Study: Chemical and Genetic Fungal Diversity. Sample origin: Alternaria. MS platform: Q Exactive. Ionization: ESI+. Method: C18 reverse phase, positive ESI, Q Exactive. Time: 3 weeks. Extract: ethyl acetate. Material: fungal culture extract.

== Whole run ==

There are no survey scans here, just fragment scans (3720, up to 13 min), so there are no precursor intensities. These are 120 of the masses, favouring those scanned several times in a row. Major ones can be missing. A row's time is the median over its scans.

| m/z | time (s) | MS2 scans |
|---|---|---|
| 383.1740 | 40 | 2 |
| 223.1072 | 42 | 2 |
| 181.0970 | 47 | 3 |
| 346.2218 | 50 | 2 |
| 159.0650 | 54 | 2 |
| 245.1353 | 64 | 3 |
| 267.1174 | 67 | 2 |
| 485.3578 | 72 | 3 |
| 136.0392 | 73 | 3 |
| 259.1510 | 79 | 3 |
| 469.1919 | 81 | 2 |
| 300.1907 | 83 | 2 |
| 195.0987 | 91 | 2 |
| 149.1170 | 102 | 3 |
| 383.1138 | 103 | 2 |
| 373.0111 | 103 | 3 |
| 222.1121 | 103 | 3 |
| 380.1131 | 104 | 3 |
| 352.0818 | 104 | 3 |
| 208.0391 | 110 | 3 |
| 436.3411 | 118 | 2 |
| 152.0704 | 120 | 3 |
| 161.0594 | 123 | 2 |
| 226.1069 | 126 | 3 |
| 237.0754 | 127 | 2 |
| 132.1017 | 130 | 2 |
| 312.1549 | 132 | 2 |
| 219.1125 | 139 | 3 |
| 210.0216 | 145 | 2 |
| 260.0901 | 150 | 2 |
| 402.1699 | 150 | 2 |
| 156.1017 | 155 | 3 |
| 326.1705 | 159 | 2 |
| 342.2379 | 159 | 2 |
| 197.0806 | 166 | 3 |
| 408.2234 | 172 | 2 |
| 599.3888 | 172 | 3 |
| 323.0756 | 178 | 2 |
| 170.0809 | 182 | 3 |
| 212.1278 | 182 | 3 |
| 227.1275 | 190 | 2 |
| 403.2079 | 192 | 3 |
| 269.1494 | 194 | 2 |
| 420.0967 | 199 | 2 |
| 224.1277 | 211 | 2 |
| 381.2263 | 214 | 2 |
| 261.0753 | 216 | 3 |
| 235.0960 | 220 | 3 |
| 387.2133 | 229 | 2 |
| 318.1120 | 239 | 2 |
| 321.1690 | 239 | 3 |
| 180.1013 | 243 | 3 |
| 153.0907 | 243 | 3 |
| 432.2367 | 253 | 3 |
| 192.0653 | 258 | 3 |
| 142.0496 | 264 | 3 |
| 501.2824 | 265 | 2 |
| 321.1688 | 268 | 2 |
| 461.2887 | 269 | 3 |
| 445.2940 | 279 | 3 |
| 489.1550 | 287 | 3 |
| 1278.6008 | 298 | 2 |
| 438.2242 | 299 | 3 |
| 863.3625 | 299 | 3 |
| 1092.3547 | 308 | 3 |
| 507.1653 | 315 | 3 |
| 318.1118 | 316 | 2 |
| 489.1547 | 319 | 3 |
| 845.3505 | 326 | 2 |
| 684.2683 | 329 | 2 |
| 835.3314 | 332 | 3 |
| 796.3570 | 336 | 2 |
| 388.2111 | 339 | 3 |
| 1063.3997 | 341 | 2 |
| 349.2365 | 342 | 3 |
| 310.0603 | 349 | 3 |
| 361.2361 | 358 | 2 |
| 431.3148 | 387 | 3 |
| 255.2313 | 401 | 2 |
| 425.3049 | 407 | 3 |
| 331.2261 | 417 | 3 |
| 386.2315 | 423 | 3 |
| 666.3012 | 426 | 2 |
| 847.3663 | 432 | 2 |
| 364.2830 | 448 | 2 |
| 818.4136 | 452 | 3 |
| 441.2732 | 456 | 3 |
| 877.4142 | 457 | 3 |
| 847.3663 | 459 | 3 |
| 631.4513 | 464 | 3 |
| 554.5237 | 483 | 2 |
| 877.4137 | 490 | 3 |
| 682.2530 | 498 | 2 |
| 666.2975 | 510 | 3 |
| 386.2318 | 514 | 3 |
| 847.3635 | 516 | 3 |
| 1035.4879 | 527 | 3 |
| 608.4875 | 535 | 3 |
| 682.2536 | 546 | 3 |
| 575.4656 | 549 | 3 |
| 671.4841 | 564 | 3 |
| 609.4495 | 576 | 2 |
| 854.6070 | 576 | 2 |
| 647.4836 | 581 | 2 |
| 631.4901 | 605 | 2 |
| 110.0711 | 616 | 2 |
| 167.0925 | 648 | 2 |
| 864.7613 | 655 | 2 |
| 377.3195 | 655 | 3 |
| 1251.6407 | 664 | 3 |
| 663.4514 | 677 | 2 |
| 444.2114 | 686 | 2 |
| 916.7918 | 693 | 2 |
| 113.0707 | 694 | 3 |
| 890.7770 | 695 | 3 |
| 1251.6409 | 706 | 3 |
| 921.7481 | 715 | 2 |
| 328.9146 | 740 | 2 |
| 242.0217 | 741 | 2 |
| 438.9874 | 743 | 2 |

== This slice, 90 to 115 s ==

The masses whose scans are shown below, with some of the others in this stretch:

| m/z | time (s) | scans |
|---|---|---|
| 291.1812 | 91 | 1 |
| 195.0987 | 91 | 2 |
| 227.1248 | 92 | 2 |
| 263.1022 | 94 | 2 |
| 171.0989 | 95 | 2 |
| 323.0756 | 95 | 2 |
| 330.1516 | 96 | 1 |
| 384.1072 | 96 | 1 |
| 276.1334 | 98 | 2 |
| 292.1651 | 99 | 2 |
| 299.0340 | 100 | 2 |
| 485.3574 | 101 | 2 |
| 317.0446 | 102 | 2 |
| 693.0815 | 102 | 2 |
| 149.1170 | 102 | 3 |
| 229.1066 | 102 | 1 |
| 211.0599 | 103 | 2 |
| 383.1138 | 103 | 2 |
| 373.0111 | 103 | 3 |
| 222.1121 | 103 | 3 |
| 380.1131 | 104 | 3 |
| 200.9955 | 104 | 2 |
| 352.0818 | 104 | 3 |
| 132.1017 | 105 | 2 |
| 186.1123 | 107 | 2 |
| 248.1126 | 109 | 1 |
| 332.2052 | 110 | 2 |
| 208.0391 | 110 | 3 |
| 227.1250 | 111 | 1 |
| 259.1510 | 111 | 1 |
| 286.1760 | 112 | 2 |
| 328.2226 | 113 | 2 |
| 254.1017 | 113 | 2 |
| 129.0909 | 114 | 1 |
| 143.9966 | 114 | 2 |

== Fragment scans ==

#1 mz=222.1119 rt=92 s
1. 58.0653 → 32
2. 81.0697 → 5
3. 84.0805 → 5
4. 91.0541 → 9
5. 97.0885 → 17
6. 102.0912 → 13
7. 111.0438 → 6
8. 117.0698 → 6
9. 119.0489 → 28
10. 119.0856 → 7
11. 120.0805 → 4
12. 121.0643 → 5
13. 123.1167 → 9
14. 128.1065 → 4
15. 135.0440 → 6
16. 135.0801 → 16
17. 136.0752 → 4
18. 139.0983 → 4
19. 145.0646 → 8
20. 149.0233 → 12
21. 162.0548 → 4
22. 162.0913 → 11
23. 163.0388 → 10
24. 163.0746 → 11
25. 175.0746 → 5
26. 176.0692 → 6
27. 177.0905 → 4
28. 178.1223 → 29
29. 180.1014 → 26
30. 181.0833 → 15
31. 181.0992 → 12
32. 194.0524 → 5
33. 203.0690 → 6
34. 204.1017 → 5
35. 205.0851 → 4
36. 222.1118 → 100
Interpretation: Composition C12H16NO3+; not identified further. (p = 0.99).
Peak formulas, by exact mass: m/z 222.1118 precursor | m/z 205.0851 C12H13O3+ (loss of NH3) | m/z 204.1017 C12H14NO2+ (loss of H2O) | m/z 180.1014 C10H14NO2+ (loss of C2H2O) | m/z 178.1223 C11H16NO+ (loss of CO2) | m/z 177.0905 C11H13O2+ (loss of CH3NO) | m/z 175.0746 C11H11O2+ (loss of CH5NO) | m/z 163.0746 C10H11O2+ (loss of C2H5NO) | m/z 163.0388 C9H7O3+ (loss of C3H9N) | m/z 162.0913 C10H12NO+ (loss of C2H4O2) | m/z 162.0548 C9H8NO2+ (loss of C3H8O) | m/z 149.0233 C8H5O3+ (loss of C4H11N) | m/z 145.0646 C10H9O+ (loss of C2H7NO2) | m/z 136.0752 C8H10NO+ (loss of C4H6O2) | m/z 135.0801 C9H11O+ (loss of C3H5NO2) | m/z 135.0440 C8H7O2+ (loss of C4H9NO) | m/z 123.1167 C9H15+ (loss of C3HNO3) | m/z 121.0643 C8H9O+ | m/z 120.0805 C8H10N+ | m/z 119.0856 C9H11+ | m/z 119.0489 C8H7O+ | m/z 117.0698 C9H9+ | m/z 111.0438 C6H7O2+ | m/z 102.0912 C5H12NO+ | m/z 91.0541 C7H7+ | m/z 84.0805 C5H10N+ | m/z 81.0697 C6H9+ | m/z 58.0653 C3H8N+

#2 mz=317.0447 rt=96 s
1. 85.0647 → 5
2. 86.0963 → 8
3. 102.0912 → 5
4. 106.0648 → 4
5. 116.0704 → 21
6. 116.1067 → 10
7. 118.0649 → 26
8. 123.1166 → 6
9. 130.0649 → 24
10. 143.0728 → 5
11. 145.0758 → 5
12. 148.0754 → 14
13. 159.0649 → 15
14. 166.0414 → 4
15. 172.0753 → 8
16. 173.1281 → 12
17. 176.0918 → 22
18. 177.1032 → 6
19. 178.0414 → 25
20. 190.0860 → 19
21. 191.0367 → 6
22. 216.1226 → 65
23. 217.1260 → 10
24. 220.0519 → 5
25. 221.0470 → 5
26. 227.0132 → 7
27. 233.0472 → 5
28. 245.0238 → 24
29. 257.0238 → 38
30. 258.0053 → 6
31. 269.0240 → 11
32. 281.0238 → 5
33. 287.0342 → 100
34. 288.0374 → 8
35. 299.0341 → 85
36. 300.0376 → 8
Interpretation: Ion C13H15Cl2N2O3+, likely [M+H]+ of C13H14Cl2N2O3; structure open. (p = 0.85).
Peak formulas, by exact mass: m/z 299.0341 C13H13Cl2N2O2+ (loss of H2O) | m/z 287.0342 C12H13Cl2N2O2+ (loss of CH2O) | m/z 281.0238 C13H11Cl2N2O+ (loss of 2 H2O) | m/z 269.0240 C12H11Cl2N2O+ (loss of CH4O2) | m/z 257.0238 C11H11Cl2N2O+ (loss of C2H4O2) | m/z 245.0238 C10H11Cl2N2O+ (loss of C3H4O2) | m/z 233.0472 C12H10ClN2O+ | m/z 227.0132 C10H9Cl2N2+ (loss of C3H6O3) | m/z 221.0470 C11H10ClN2O+ (loss of C2H5ClO2) | m/z 220.0519 C12H11ClNO+ (loss of CH4ClNO2) | m/z 191.0367 C10H8ClN2+ | m/z 190.0860 C11H12NO2+ | m/z 178.0414 C10H9ClN+ | m/z 172.0753 C11H10NO+ | m/z 166.0414 C9H9ClN+ | m/z 148.0754 C9H10NO+ | m/z 145.0758 C9H9N2+ | m/z 130.0649 C9H8N+ | m/z 123.1166 C9H15+ | m/z 118.0649 C8H8N+ | m/z 116.0704 C5H10NO2+ | m/z 106.0648 C7H8N+ | m/z 102.0912 C5H12NO+ | m/z 86.0963 C5H12N+ | m/z 85.0647 C5H9O+

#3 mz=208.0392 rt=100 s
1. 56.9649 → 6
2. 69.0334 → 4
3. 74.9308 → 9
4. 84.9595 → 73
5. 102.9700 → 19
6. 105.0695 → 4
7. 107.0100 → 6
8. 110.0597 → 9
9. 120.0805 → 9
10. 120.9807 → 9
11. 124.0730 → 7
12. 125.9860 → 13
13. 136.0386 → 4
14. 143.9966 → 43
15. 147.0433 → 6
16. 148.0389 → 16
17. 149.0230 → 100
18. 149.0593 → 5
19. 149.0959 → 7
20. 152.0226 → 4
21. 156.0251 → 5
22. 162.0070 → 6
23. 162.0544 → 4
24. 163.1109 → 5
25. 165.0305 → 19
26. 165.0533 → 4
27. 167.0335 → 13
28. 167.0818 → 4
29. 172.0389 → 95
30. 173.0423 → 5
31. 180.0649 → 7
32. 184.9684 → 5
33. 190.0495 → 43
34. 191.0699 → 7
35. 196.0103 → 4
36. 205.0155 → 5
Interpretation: Reads as calcium adduct ion (CaC7H10N3O2+). (p = 0.59)

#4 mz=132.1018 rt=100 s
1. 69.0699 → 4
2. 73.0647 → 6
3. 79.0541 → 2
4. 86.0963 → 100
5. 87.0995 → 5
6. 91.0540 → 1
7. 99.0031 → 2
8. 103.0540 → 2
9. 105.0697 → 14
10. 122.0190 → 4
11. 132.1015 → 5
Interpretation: Ion C6H14NO2+, likely [M+H]+ of C6H13NO2; structure open. (p = 1.00).
Structure candidates for C6H13NO2 [M+H]+, most likely first: 0.15 Leucine, CC(C)CC(N)C(=O)O | 0.04 Isoleucine, CCC(C)C(N)C(=O)O | 0.04 Norleucine, CCCCC(N)C(=O)O | 0.77 none of these
Peak formulas, by exact mass: m/z 132.1015 precursor | m/z 86.0963 C5H12N+ (loss of CH2O2) | m/z 73.0647 C4H9O+ (loss of C2H5NO)

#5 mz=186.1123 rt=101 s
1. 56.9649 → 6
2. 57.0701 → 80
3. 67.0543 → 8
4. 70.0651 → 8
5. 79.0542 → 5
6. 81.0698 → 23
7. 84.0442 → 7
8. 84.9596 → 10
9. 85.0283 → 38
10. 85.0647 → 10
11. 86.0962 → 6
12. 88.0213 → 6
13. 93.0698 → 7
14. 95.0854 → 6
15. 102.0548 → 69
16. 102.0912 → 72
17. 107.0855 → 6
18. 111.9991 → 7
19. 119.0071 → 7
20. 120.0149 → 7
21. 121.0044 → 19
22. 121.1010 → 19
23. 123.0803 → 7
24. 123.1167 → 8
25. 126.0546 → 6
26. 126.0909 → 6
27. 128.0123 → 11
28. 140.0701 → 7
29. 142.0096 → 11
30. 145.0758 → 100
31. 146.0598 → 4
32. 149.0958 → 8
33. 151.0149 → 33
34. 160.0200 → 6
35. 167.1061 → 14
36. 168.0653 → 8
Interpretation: Composition C9H16NO3+; not identified further. (p = 0.96).
Peak formulas, by exact mass: m/z 140.0701 C7H10NO2+ (loss of C2H6O) | m/z 126.0909 C7H12NO+ (loss of C2H4O2) | m/z 126.0546 C6H8NO2+ (loss of C3H8O) | m/z 123.0803 C8H11O+ (loss of CH5NO2) | m/z 107.0855 C8H11+ (loss of CH5NO3) | m/z 102.0912 C5H12NO+ (loss of C4H4O2) | m/z 102.0548 C4H8NO2+ (loss of C5H8O) | m/z 95.0854 C7H11+ (loss of C2H5NO3) | m/z 93.0698 C7H9+ (loss of C2H7NO3) | m/z 86.0962 C5H12N+ | m/z 85.0647 C5H9O+ | m/z 85.0283 C4H5O2+ | m/z 84.0442 C4H6NO+ | m/z 81.0698 C6H9+ | m/z 79.0542 C6H7+ | m/z 70.0651 C4H8N+ | m/z 67.0543 C5H7+ | m/z 57.0701 C4H9+

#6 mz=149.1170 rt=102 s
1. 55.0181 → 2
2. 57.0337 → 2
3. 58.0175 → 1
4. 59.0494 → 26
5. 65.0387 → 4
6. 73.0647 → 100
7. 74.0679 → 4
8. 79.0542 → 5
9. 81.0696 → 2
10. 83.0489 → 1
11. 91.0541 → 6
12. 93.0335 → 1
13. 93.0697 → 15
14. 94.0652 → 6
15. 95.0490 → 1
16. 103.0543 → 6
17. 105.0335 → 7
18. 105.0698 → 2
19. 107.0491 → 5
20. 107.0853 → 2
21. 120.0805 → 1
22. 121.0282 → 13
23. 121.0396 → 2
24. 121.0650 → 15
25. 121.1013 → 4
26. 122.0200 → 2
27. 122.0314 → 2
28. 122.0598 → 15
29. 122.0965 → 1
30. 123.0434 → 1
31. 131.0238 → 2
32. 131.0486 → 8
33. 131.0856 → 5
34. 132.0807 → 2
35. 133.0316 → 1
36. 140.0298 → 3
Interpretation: Ion C7H17O3+, likely [M+H]+ of C7H16O3; structure open. (p = 0.92). Likely class: Organooxygen compounds.
Peak formulas, by exact mass: m/z 79.0542 C6H7+ | m/z 73.0647 C4H9O+ (loss of C3H8O2) | m/z 59.0494 C3H7O+ (loss of C4H10O2)

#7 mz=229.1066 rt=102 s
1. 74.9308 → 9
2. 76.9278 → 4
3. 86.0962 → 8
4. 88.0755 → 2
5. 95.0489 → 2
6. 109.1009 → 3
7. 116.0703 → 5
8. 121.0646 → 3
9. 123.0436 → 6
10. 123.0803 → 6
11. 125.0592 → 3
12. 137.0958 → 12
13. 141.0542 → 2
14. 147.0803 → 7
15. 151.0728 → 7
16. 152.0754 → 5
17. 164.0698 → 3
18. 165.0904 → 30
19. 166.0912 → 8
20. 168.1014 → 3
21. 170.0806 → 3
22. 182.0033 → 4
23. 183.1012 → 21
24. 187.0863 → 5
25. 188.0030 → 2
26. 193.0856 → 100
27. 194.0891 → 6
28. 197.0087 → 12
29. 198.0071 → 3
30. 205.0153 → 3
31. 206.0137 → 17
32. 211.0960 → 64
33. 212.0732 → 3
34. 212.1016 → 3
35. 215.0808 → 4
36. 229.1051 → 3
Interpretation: Ion C11H17O5+, likely [M+H]+ of C11H16O5; structure open. (p = 0.97).
Peak formulas, by exact mass: m/z 229.1051 precursor | m/z 211.0960 C11H15O4+ (loss of H2O) | m/z 193.0856 C11H13O3+ (loss of 2 H2O) | m/z 183.1012 C10H15O3+ (loss of CH2O2) | m/z 165.0904 C10H13O2+ (loss of CH2O2 + H2O) | m/z 147.0803 C10H11O+ | m/z 137.0958 C9H13O+ (loss of C2H4O4) | m/z 123.0803 C8H11O+ | m/z 123.0436 C7H7O2+

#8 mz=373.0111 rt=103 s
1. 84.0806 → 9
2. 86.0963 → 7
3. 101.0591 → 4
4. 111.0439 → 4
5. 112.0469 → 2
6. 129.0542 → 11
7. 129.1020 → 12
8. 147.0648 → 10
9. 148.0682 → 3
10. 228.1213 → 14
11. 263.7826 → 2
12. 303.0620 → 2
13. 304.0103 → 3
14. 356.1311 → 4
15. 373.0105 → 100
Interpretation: Composition C13H16Cl2KN2O4+; not identified further. Another ion of the same compound would help confirm this. (p = 0.95).
Peak formulas, by exact mass: m/z 373.0105 precursor | m/z 147.0648 C6H11O4+ | m/z 129.1020 C6H13N2O+ | m/z 129.0542 C6H9O3+ | m/z 111.0439 C6H7O2+ | m/z 101.0591 C5H9O2+ | m/z 86.0963 C5H12N+ | m/z 84.0806 C5H10N+

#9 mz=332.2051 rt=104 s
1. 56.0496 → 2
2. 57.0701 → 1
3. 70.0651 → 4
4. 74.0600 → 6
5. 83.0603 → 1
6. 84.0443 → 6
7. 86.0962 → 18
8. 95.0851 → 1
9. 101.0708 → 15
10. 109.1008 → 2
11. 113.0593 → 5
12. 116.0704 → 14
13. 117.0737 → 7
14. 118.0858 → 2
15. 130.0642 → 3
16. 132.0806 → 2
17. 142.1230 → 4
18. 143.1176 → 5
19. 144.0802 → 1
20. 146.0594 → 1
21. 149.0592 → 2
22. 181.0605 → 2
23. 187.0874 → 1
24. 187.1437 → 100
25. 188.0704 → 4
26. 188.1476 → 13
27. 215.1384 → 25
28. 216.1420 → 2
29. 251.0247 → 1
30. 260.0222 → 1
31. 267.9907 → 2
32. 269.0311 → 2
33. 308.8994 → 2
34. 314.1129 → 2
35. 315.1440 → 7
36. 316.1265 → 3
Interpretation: Best ion formula, uncertain: C16H30NO6+. This scan alone may not settle the call. Much of the strong signal is not assigned to this ion.

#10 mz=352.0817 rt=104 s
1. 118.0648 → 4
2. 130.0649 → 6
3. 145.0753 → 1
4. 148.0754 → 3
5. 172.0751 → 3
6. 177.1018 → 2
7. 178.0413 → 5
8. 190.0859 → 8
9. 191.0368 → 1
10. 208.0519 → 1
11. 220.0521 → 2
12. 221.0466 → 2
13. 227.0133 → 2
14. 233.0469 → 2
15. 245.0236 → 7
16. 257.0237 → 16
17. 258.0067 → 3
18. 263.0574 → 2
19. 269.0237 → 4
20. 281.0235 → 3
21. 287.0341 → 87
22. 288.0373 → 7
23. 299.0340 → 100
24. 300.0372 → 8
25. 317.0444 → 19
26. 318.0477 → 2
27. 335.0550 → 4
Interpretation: [M+NH4]+ of C13H16Cl2N2O4; best candidate, uncertain: CC(=O)Nc1ccc(C(O)C(CO)NC(=O)C(Cl)Cl)cc1. (p = 0.67). Likely class: Benzene and substituted derivatives.
Structure candidates for C13H16Cl2N2O4 [M+NH4]+, most likely first: 0.67 CC(=O)Nc1ccc(C(O)C(CO)NC(=O)C(Cl)Cl)cc1 | 0.03 CC(=O)Nc1cccc(C(O)C(CO)NC(=O)C(Cl)Cl)c1 (in silico) | 0.30 none of these
Peak formulas, by exact mass: m/z 317.0444 C13H15Cl2N2O3+ (loss of H2O + NH3) | m/z 299.0340 C13H13Cl2N2O2+ (loss of 2 H2O + NH3) | m/z 287.0341 C12H13Cl2N2O2+ | m/z 269.0237 C12H11Cl2N2O+ | m/z 257.0237 C11H11Cl2N2O+ | m/z 245.0236 C10H11Cl2N2O+ | m/z 190.0859 C11H12NO2+ | m/z 178.0413 C10H9ClN+ | m/z 130.0649 C9H8N+ | m/z 118.0648 C8H8N+

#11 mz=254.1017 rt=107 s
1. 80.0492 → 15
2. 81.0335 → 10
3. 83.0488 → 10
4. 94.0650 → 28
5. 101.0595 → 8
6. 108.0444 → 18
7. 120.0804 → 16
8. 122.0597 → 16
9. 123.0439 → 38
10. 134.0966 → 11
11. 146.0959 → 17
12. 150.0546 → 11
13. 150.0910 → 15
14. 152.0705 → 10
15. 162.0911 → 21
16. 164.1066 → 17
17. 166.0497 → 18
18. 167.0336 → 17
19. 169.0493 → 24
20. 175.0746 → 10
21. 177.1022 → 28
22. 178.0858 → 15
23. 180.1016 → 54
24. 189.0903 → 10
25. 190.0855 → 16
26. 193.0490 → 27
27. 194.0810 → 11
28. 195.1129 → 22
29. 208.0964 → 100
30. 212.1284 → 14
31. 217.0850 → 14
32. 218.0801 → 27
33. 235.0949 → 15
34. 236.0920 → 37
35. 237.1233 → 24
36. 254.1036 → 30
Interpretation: Composition C12H16NO5+; not identified further. (p = 1.00).
Peak formulas, by exact mass: m/z 254.1036 precursor | m/z 236.0920 C12H14NO4+ (loss of H2O) | m/z 218.0801 C12H12NO3+ (loss of 2 H2O) | m/z 208.0964 C11H14NO3+ (loss of CH2O2) | m/z 194.0810 C10H12NO3+ (loss of C2H4O2) | m/z 193.0490 C10H9O4+ (loss of C2H7NO) | m/z 190.0855 C11H12NO2+ (loss of CH2O2 + H2O) | m/z 180.1016 C10H14NO2+ (loss of C2H2O3) | m/z 178.0858 C10H12NO2+ (loss of C2H4O3) | m/z 175.0746 C11H11O2+ (loss of CH5NO3) | m/z 169.0493 C8H9O4+ (loss of C4H7NO) | m/z 167.0336 C8H7O4+ (loss of C4H9NO) | m/z 166.0497 C8H8NO3+ (loss of C4H8O2) | m/z 164.1066 C10H14NO+ (loss of C2H2O4) | m/z 162.0911 C10H12NO+ (loss of C2H4O4) | m/z 152.0705 C8H10NO2+ | m/z 150.0910 C9H12NO+ | m/z 150.0546 C8H8NO2+ | m/z 146.0959 C10H12N+ | m/z 134.0966 C9H12N+ | m/z 123.0439 C7H7O2+ | m/z 122.0597 C7H8NO+ | m/z 120.0804 C8H10N+ | m/z 108.0444 C6H6NO+ | m/z 101.0595 C5H9O2+ | m/z 94.0650 C6H8N+ | m/z 83.0488 C5H7O+ | m/z 81.0335 C5H5O+ | m/z 80.0492 C5H6N+

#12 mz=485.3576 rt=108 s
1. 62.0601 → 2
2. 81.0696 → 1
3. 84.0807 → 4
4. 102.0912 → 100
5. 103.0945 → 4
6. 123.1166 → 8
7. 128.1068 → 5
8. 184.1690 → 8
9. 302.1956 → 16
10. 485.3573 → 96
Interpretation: Likely CC1(C)CC(OC(=O)CCC(=O)OC2CC(C)(C)N(CCO)C(C)(C)C2)CC(C)(C)N1CCO (C26H48N2O6, [M+H]+). (p = 0.72). Likely class: Piperidines.
Structure candidates for C26H48N2O6 [M+H]+, most likely first: 0.72 CC1(C)CC(OC(=O)CCC(=O)OC2CC(C)(C)N(CCO)C(C)(C)C2)CC(C)(C)N1CCO | 0.04 CCON1C(C)(C)CC(OC(=O)CCC(=O)OC2CC(C)(C)N(OCC)C(C)(C)C2)CC1(C)C | 0.24 none of these
Peak formulas, by exact mass: m/z 485.3573 precursor | m/z 302.1956 C15H28NO5+ | m/z 184.1690 C11H22NO+ | m/z 128.1068 C7H14NO+ | m/z 123.1166 C9H15+ | m/z 102.0912 C5H12NO+ | m/z 84.0807 C5H10N+ tetrahydropyridinium (piperidine type)

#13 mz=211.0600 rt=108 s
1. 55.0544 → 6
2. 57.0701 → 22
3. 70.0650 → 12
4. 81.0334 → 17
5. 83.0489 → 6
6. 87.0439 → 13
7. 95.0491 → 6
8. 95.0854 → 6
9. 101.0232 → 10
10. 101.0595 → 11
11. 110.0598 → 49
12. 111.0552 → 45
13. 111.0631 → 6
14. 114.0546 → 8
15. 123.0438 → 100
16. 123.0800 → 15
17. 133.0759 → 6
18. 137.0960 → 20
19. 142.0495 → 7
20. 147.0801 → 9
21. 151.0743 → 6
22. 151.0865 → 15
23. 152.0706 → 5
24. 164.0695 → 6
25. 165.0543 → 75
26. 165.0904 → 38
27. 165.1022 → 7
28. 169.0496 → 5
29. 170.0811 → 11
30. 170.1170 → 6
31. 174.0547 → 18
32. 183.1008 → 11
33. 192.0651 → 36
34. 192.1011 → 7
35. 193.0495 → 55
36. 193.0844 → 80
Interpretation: Neutral losses: H2O to 193.0495, CH2O2 to 165.0543. By mass alone: 169.0496 C8H9O4+, 142.0495 C6H8NO3+, 133.0759 C8H9N2+, 123.0800 C8H11O+, 123.0438 C7H7O2+, 101.0595 C5H9O2+, 101.0232 C4H5O3+, 95.0491 C6H7O+, 87.0439 C4H7O2+, 83.0489 C5H7O+, 81.0334 C5H5O+, 57.0701 C4H9+, 55.0544 C4H7+. Formula: undetermined. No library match.

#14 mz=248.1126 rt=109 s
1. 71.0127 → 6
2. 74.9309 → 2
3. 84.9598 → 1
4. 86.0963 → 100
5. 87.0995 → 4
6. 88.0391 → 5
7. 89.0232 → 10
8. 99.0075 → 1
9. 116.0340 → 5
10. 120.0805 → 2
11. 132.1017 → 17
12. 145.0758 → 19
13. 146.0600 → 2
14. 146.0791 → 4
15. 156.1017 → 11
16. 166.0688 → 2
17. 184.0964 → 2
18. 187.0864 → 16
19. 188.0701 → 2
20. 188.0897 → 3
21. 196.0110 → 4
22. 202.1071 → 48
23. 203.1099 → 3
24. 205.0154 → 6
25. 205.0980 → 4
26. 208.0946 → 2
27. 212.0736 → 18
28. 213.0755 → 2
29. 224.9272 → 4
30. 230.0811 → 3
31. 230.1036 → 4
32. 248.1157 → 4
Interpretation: Ion C10H18NO6+, likely [M+H]+ of C10H17NO6; structure open. (p = 0.94). Likely class: Carboxylic acids and derivatives.
Structure candidates for C10H17NO6 [M+H]+, most likely first: 0.37 CCC(C)C(NC(=O)CC(O)C(=O)O)C(=O)O | 0.63 none of these
Peak formulas, by exact mass: m/z 202.1071 C9H16NO4+ (loss of CH2O2) | m/z 156.1017 C8H14NO2+ (loss of C2H4O4) | m/z 132.1017 C6H14NO2+ | m/z 116.0340 C4H6NO3+ | m/z 89.0232 C3H5O3+ | m/z 88.0391 C3H6NO2+ | m/z 86.0963 C5H12N+ | m/z 71.0127 C3H3O2+

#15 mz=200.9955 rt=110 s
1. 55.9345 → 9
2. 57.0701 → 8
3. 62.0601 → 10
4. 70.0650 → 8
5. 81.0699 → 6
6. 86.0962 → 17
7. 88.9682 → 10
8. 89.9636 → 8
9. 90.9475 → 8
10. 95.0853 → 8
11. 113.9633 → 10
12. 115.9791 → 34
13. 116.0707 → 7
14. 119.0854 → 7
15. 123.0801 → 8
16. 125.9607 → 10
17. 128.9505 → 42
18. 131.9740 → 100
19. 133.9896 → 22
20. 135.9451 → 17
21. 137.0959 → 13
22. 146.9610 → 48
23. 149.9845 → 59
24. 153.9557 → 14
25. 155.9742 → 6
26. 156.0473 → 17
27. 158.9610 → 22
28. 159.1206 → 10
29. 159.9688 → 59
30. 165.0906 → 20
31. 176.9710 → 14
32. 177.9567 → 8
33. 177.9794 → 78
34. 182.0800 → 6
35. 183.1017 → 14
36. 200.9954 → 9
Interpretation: Likely inorganic or metal-containing ion. (p = 0.80)

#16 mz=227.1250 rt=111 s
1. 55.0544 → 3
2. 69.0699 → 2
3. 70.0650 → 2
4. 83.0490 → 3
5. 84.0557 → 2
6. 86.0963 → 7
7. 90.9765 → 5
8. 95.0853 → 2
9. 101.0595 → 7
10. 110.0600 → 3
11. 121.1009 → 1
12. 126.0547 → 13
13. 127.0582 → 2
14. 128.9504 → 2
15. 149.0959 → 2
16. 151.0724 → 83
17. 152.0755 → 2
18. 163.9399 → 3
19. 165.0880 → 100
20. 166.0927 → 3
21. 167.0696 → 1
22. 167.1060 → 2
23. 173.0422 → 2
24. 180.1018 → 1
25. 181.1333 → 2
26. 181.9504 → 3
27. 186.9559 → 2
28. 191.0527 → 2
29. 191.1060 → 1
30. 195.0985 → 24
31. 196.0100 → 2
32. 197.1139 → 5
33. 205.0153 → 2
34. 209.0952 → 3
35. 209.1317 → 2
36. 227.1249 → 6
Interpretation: Best ion formula, uncertain: C10H20NaO4+. The call may need more than this one scan. (p = 0.66).
Peak formulas, by exact mass: m/z 227.1249 precursor | m/z 197.1139 C9H18NaO3+ (loss of CH2O) | m/z 195.0985 C9H16NaO3+ (loss of CH4O) | m/z 165.0880 C8H14NaO2+ (loss of C2H6O2) | m/z 151.0724 C7H12NaO2+ (loss of C3H8O2) | m/z 101.0595 C5H9O2+

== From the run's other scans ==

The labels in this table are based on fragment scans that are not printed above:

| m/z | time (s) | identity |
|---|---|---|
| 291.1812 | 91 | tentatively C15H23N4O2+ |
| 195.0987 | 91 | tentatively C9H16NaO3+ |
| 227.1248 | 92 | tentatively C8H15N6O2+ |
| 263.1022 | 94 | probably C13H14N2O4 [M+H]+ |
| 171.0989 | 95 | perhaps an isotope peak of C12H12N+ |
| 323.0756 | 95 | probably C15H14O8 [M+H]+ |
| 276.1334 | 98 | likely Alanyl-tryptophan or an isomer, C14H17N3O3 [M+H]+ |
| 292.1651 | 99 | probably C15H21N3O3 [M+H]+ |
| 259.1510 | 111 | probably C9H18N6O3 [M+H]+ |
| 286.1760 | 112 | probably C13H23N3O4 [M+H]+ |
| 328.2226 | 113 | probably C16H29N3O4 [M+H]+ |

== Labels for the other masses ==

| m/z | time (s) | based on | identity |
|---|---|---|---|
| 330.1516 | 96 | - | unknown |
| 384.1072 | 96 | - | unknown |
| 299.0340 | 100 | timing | probably [M+H-2H2O]+ of the molecule that gives 352.0818 (tentatively CC(=O)Nc1ccc(C(O)C(CO)NC(=O)C(Cl)Cl)cc1) |
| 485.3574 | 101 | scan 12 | likely CC1(C)CC(OC(=O)CCC(=O)OC2CC(C)(C)N(CCO)C(C)(C)C2)CC(C)(C)N1CCO, C26H48N2O6 [M+H]+, usually a lab contaminant |
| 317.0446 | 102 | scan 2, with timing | probably [M+H-H2O]+ of the molecule that gives 352.0818 (tentatively CC(=O)Nc1ccc(C(O)C(CO)NC(=O)C(Cl)Cl)cc1) |
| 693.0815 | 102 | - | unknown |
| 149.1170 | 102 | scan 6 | probably C7H16O3 [M+H]+ |
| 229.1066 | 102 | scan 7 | probably C11H16O5 [M+H]+ |
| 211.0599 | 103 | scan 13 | unknown |
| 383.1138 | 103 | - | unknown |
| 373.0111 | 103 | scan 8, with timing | probably [M+K]+ of the molecule that gives 352.0818 (tentatively CC(=O)Nc1ccc(C(O)C(CO)NC(=O)C(Cl)Cl)cc1) |
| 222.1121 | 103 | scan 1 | C12H16NO3+ |
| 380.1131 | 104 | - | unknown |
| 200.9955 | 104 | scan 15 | probably an inorganic or metal-containing ion |
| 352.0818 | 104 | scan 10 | tentatively CC(=O)Nc1ccc(C(O)C(CO)NC(=O)C(Cl)Cl)cc1, C13H16Cl2N2O4 [M+NH4]+ |
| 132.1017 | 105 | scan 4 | probably C6H13NO2 [M+H]+ |
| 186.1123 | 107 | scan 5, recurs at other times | C9H16NO3+ (perhaps background, or a peak's tail) |
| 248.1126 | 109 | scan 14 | probably C10H17NO6 [M+H]+ |
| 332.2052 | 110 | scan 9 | tentatively C16H30NO6+ (the spectrum may be mixed) |
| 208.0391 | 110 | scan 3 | probably a calcium adduct ion |
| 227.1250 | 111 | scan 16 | tentatively C10H20NaO4+ |
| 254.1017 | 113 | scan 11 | C12H16NO5+ |
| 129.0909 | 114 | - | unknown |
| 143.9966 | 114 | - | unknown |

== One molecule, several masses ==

- At 104 s, 4 masses probably come from one molecule, tentatively CC(=O)Nc1ccc(C(O)C(CO)NC(=O)C(Cl)Cl)cc1 (C13H16Cl2N2O4): 352.0818 [M+NH4]+, 373.0111 [M+K]+, 317.0446 [M+H-H2O]+ and 299.0340 [M+H-2H2O]+.